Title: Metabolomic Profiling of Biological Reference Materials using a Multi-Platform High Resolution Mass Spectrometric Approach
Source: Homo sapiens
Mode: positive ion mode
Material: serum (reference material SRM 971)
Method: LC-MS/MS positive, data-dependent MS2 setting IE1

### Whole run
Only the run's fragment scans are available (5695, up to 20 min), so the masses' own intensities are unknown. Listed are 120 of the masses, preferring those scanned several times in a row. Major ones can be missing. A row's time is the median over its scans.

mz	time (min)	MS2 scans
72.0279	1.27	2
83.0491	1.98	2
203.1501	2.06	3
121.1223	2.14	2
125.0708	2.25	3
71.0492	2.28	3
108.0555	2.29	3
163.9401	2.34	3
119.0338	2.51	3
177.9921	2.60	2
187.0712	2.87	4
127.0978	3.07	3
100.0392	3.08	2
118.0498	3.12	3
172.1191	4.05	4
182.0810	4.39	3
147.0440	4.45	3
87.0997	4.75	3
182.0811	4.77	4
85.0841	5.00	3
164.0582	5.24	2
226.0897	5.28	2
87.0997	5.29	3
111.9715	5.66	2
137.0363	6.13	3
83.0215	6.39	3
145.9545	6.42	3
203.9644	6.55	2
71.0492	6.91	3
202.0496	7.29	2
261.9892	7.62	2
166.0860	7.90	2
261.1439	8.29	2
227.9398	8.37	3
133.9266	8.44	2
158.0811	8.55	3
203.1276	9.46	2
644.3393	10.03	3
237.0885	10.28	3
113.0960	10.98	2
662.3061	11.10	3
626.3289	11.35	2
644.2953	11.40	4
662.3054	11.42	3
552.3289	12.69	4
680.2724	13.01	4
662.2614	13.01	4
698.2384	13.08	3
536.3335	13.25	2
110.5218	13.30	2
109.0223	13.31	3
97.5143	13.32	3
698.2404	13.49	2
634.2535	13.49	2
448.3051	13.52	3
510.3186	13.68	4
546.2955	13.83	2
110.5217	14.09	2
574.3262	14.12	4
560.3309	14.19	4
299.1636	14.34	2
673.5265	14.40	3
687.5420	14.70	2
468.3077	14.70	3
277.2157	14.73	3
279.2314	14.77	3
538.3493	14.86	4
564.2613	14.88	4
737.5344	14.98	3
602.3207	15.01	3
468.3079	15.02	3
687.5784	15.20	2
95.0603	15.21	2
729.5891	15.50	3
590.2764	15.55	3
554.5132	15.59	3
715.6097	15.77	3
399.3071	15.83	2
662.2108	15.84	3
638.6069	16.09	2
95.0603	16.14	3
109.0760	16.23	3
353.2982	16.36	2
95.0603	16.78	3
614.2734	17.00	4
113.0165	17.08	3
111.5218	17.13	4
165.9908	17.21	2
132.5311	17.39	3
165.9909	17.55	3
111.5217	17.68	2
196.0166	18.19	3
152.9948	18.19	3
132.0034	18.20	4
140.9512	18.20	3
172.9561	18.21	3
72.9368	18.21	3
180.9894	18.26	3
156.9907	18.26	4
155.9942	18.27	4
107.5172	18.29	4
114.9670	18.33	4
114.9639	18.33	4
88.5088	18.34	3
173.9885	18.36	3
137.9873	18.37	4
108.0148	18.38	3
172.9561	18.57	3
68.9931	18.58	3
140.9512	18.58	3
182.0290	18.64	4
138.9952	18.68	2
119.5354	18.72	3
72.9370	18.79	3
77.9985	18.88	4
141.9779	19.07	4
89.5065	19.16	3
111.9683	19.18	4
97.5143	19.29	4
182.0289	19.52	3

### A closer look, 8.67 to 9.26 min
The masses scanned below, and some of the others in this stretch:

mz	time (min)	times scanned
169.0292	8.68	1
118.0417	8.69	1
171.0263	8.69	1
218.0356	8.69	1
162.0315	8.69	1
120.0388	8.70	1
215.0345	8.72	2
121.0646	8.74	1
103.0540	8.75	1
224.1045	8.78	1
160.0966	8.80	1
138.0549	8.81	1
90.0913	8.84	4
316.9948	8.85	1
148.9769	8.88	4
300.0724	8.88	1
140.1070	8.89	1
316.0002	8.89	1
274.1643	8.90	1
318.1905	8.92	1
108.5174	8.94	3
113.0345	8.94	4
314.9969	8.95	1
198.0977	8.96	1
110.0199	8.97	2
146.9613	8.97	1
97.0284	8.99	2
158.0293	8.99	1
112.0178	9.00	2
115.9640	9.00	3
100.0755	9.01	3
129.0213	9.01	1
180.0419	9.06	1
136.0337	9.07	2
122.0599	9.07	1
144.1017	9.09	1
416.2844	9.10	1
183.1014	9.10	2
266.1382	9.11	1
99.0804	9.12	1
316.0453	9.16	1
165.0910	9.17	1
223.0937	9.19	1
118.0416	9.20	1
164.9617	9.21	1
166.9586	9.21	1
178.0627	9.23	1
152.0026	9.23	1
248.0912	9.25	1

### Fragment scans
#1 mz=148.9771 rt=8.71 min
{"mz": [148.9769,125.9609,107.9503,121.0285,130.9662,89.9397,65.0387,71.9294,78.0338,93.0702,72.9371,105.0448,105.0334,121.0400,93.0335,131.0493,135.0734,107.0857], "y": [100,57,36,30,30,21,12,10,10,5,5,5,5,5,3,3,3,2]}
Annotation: Reads as iron adduct ion (FeC2H7NO3+). Confidence 0.97.

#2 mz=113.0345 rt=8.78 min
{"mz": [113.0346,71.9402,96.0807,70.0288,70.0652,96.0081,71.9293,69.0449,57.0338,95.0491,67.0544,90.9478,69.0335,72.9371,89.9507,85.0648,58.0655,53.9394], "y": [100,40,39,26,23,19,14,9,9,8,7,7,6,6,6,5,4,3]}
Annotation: Best ion formula, uncertain: C4H5N2O2+.

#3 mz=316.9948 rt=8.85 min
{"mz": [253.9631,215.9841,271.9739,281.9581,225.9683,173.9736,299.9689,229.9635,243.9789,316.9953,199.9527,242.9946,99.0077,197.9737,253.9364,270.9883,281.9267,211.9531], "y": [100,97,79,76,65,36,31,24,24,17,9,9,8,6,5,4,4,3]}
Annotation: Likely inorganic or metal-containing ion. Confidence 0.80.

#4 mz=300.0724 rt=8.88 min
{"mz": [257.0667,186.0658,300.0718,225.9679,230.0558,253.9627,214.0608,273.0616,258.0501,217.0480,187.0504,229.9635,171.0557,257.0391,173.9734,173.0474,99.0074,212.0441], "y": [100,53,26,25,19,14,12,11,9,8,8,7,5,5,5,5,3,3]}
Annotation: Best ion formula, uncertain: C13H10N5O4+. Confidence 0.80.
Peak assignments: 171.0557 C10H7N2O+; 186.0658 C10H8N3O+; 187.0504 C10H7N2O2+; 214.0608 C11H8N3O2+; 230.0558 C11H8N3O3+; 257.0667 C12H9N4O3+; 258.0501 C12H8N3O4+; 273.0616 C12H9N4O4+; 300.0718 C13H10N5O4+ precursor

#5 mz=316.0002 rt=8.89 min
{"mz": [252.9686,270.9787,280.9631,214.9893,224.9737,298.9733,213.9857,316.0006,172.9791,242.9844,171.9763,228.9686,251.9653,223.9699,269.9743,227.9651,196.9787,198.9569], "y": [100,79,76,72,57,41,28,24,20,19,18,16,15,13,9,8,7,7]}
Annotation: Composition C11H12BrN2O4+; not identified further. What was isolated is the M+1 isotope of that ion.

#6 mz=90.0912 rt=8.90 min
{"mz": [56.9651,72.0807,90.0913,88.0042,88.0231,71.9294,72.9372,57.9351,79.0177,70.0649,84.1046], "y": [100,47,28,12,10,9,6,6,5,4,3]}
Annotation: Best ion formula, uncertain: C4H12NO+. Possibly formed in the source. Much of the strong signal is not assigned to this ion.

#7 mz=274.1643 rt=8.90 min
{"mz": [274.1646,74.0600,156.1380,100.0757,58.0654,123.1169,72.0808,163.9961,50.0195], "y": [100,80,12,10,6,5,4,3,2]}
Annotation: Likely formula C13H23NO5 ([M+H]+, ion C13H24NO5+). Confidence 0.99.
Peak assignments: 58.0654 C3H8N+; 72.0808 C4H10N+; 74.0600 C3H8NO+; 100.0757 C5H10NO+; 123.1169 C9H15+; 156.1380 C9H18NO+; 274.1646 C13H24NO5+ precursor
Chance of each structure for C13H23NO5 [M+H]+: CC1(C)CC(OC(=O)CCC(=O)O)CC(C)(C)N1O 42%; CC(C(=O)O)C(=O)OC1CC(C)(C)N(O)C(C)(C)C1 17%; CC1(C)CCC(OC(=O)CCC(=O)O)C(C)(C)N1O 6%; 1-O-ethyl 2-O-(1-hydroxy-2,2,6,6-tetramethylpiperidin-4-yl), CCOC(=O)C(=O)OC1CC(C)(C)N(O)C(C)(C)C1 5%; CC1(C)C(O)CCN(OC(=O)CCC(=O)O)C1(C)C 5%; something else 25%

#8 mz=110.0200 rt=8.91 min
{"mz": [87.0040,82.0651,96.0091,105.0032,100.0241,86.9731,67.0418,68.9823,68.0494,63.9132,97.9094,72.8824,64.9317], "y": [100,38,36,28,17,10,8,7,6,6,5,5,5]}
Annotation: Likely inorganic or metal-containing ion. A better scan would help confirm this. Confidence 0.90.

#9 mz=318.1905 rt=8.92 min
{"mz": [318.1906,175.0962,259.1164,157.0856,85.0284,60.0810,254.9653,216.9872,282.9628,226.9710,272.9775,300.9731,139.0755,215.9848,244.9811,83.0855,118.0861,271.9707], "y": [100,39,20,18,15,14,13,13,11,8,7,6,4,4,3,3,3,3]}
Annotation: Likely formula C15H27NO6 ([M+H]+, ion C15H28NO6+). Confidence 0.98.
Peak assignments: 60.0810 C3H10N+; 83.0855 C6H11+; 85.0284 C4H5O2+; 118.0861 C5H12NO2+; 139.0755 C8H11O2+; 157.0856 C8H13O3+; 175.0962 C8H15O4+; 318.1906 C15H28NO6+ precursor

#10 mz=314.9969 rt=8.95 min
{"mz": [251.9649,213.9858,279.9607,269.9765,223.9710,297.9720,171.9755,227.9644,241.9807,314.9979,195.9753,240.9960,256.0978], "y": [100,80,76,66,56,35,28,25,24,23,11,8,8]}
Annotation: Likely formula C11H11BrN2O4 ([M+H]+, ion C11H12BrN2O4+). Confidence 0.98.
Peak assignments: 171.9755 C6H7BrN+; 195.9753 C8H7BrN+; 213.9858 C8H9BrNO+; 223.9710 C9H7BrNO+; 227.9644 C8H7BrNO2+; 241.9807 C9H9BrNO2+; 251.9649 C10H7BrNO2+; 269.9765 C10H9BrNO3+; 279.9607 C11H7BrNO3+; 314.9979 C11H12BrN2O4+ precursor
Chance of each structure for C11H11BrN2O4 [M+H]+: NC(CC(=O)c1ccc(Br)cc1NC=O)C(=O)O (in silico) 12%; NC(CC(=O)c1cc(Br)ccc1NC=O)C(=O)O (in silico) 3%; something else 85%

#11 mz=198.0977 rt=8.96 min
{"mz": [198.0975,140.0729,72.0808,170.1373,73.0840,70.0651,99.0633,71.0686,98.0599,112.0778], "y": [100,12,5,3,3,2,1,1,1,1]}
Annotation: No confident formula. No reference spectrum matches.

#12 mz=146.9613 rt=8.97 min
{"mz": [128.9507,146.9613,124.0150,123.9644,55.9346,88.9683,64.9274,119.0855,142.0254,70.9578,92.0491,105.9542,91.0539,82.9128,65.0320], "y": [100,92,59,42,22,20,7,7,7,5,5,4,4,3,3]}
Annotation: Mass differences fit H2O to 128.9507. No confident formula. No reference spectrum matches.

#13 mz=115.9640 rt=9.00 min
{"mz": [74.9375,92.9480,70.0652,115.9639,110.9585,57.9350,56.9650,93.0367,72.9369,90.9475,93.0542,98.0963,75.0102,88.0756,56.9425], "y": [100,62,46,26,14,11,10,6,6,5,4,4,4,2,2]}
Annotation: Reads as nickel adduct ion (NiC2H4NO+). Confidence 0.82.

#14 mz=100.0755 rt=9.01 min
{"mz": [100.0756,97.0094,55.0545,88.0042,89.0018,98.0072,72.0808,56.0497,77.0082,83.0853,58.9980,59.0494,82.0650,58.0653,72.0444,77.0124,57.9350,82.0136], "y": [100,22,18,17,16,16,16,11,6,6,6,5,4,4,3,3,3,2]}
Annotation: Composition C5H10NO+; not identified further.

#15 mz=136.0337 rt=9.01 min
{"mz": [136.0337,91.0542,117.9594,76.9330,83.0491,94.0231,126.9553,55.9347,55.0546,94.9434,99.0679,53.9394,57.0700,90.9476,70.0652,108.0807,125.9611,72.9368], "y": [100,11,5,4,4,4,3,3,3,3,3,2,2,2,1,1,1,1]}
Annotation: Mass differences fit C2H2O to 94.0231. Low-mass fragments fit 91.0542 C7H7+. Commonly read as 91.0542 (benzyl or tropylium), though other structures fit. No confident formula. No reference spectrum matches.

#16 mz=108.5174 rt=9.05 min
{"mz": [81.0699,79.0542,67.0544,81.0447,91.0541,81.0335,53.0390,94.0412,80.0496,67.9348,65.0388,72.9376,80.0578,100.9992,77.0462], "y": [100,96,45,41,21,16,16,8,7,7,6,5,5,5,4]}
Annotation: No confident formula. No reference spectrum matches.

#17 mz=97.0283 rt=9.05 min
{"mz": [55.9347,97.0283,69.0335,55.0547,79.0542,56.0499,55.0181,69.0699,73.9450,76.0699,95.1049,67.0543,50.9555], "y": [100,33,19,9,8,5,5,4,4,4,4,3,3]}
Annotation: Best ion formula, uncertain: C5H5O2+.

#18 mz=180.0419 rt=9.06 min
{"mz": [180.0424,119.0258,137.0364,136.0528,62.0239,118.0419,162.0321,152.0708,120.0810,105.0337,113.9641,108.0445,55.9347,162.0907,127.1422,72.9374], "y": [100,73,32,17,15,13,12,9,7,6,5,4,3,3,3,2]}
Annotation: Best ion formula, uncertain: C7H11KNO2+. This ion alone may not settle the call. Confidence 0.85.
Peak assignments: 62.0239 CH4NO2+; 105.0337 C7H5O+; 108.0445 C6H6NO+; 119.0258 C6H8K+; 136.0528 C6H11KN+; 137.0364 C6H10KO+; 162.0321 C7H9KNO+; 180.0424 C7H11KNO2+ precursor

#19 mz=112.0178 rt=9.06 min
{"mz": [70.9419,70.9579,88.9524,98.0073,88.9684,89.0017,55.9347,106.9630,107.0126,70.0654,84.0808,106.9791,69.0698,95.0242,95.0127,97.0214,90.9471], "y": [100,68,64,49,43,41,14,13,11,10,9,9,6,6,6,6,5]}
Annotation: Likely inorganic or metal-containing ion. Confidence 0.80.

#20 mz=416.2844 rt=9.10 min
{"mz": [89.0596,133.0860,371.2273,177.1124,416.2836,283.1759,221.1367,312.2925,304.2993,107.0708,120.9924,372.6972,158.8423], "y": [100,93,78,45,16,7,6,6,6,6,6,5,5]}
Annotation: Likely formula C18H38O9 ([M+NH4]+, ion C18H42NO9+). Confidence 0.83. Class: Organooxygen compounds.
Peak assignments: 89.0596 C4H9O2+; 107.0708 C4H11O3+; 133.0860 C6H13O3+; 177.1124 C8H17O4+; 283.1759 C12H27O7+; 371.2273 C16H35O9+; 416.2836 C18H42NO9+ precursor
Chance of each structure for C18H38O9 [M+NH4]+: 3,6,9,12,15,18,21,24-octaoxahexacosan-1-ol, CCOCCOCCOCCOCCOCCOCCOCCOCCO 41%; something else 59%

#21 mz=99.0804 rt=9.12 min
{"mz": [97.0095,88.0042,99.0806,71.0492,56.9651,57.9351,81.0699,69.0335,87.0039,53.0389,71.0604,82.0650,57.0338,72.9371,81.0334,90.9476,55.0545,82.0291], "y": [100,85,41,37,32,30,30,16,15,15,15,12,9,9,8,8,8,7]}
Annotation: Likely formula C6H10O ([M+H]+, ion C6H11O+).

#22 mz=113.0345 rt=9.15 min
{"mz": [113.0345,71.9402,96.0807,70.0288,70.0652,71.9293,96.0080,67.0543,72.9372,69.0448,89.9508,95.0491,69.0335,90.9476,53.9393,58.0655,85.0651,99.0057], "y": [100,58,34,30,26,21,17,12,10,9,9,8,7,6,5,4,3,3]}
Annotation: Likely formula C4H4N2O2 ([M+H]+, ion C4H5N2O2+).

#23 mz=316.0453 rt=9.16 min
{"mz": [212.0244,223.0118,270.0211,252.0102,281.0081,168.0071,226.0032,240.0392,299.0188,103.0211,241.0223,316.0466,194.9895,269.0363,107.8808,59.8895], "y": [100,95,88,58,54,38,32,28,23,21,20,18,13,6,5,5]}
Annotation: Mass differences fit NH3 to 299.0188, H2O + NH3 to 281.0081. No confident formula. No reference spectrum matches.

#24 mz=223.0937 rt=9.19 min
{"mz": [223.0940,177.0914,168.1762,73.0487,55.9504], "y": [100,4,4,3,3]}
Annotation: Best ion formula, uncertain: C10H16NaO4+. A better scan would help confirm this.

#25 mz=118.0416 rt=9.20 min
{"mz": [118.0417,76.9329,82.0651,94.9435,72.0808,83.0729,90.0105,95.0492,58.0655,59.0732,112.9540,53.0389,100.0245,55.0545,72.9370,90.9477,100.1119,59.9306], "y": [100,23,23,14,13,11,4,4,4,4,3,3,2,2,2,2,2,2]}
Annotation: Mass differences fit C2H4 to 90.0105, HCl to 82.0651. Low-mass fragments fit 82.0651 C5H8N+, 58.0655 C3H8N+, 55.0545 C4H7+, 53.0389 C4H5+. No confident formula. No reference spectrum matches.

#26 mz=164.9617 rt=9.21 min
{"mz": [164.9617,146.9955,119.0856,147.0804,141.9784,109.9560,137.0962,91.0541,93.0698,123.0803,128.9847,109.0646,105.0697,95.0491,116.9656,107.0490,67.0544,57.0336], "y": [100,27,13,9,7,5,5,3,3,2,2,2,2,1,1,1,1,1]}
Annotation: No confident formula. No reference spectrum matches.

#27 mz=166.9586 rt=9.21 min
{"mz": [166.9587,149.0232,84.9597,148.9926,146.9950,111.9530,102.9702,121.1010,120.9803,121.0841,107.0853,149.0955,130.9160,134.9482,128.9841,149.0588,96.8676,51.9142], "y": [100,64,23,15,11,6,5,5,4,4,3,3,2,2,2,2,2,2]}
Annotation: No confident formula. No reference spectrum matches.

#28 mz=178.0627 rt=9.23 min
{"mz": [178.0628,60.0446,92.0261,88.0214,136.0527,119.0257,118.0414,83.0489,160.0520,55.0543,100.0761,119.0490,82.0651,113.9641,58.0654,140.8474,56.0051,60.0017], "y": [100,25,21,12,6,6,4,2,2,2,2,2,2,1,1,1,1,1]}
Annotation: Mass differences fit C2H2O to 136.0527, C2H4O2 to 118.0414. Low-mass fragments fit 100.0761 C5H10NO+, 83.0489 C5H7O+, 82.0651 C5H8N+, 60.0446 C2H6NO+, 58.0654 C3H8N+, 55.0543 C4H7+. No confident formula. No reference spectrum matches.

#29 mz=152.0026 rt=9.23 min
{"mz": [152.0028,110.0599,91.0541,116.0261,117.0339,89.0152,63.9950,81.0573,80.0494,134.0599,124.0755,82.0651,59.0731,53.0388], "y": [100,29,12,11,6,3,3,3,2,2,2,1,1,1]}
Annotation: Best ion formula, uncertain: C5H8Cl2N+.

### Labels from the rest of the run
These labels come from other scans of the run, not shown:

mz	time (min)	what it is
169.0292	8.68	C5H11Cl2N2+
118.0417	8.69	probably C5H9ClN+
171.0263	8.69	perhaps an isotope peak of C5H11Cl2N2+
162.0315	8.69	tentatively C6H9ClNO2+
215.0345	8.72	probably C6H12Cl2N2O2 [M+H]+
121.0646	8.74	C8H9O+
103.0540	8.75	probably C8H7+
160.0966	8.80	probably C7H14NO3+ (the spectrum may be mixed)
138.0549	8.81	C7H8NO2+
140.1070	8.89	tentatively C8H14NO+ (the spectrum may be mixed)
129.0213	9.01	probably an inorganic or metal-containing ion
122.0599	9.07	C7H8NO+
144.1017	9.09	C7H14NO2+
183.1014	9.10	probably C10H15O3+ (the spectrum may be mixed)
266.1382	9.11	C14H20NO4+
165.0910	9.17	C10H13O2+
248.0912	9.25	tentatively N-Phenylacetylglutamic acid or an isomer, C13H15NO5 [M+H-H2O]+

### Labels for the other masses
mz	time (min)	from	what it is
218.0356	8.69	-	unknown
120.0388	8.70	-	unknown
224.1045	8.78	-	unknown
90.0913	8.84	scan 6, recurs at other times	tentatively C4H12NO+ (the spectrum may be mixed) (perhaps background, or a peak's tail)
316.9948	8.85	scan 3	probably an inorganic or metal-containing ion
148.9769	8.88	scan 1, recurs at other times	probably an iron adduct ion (perhaps background, or a peak's tail)
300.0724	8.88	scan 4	tentatively C13H10N5O4+
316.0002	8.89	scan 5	perhaps an isotope peak of C11H12BrN2O4+
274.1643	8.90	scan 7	probably C13H23NO5 [M+H]+
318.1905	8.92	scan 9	probably C15H27NO6 [M+H]+
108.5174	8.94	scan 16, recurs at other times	unknown (perhaps background, or a peak's tail)
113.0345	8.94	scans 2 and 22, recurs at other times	probably C4H4N2O2 [M+H]+ (perhaps background, or a peak's tail)
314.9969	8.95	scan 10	probably C11H11BrN2O4 [M+H]+
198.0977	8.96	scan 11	unknown
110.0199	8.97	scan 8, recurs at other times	probably an inorganic or metal-containing ion (perhaps background, or a peak's tail)
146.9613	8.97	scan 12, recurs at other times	unknown (perhaps background, or a peak's tail)
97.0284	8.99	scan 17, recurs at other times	tentatively C5H5O2+ (perhaps background, or a peak's tail)
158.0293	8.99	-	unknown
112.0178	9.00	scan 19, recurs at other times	probably an inorganic or metal-containing ion (perhaps background, or a peak's tail)
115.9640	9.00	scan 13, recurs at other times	probably a nickel adduct ion (perhaps background, or a peak's tail)
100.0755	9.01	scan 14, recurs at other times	probably C5H10NO+ (perhaps background, or a peak's tail)
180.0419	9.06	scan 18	tentatively C7H11KNO2+
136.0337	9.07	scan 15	unknown
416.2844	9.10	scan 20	probably C18H38O9 [M+NH4]+
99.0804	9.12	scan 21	probably C6H10O [M+H]+
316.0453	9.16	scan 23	unknown
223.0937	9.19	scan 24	tentatively C10H16NaO4+
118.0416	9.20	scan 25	unknown
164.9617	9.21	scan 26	unknown
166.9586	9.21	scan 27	unknown
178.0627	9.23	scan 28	unknown
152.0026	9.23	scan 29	tentatively C5H8Cl2N+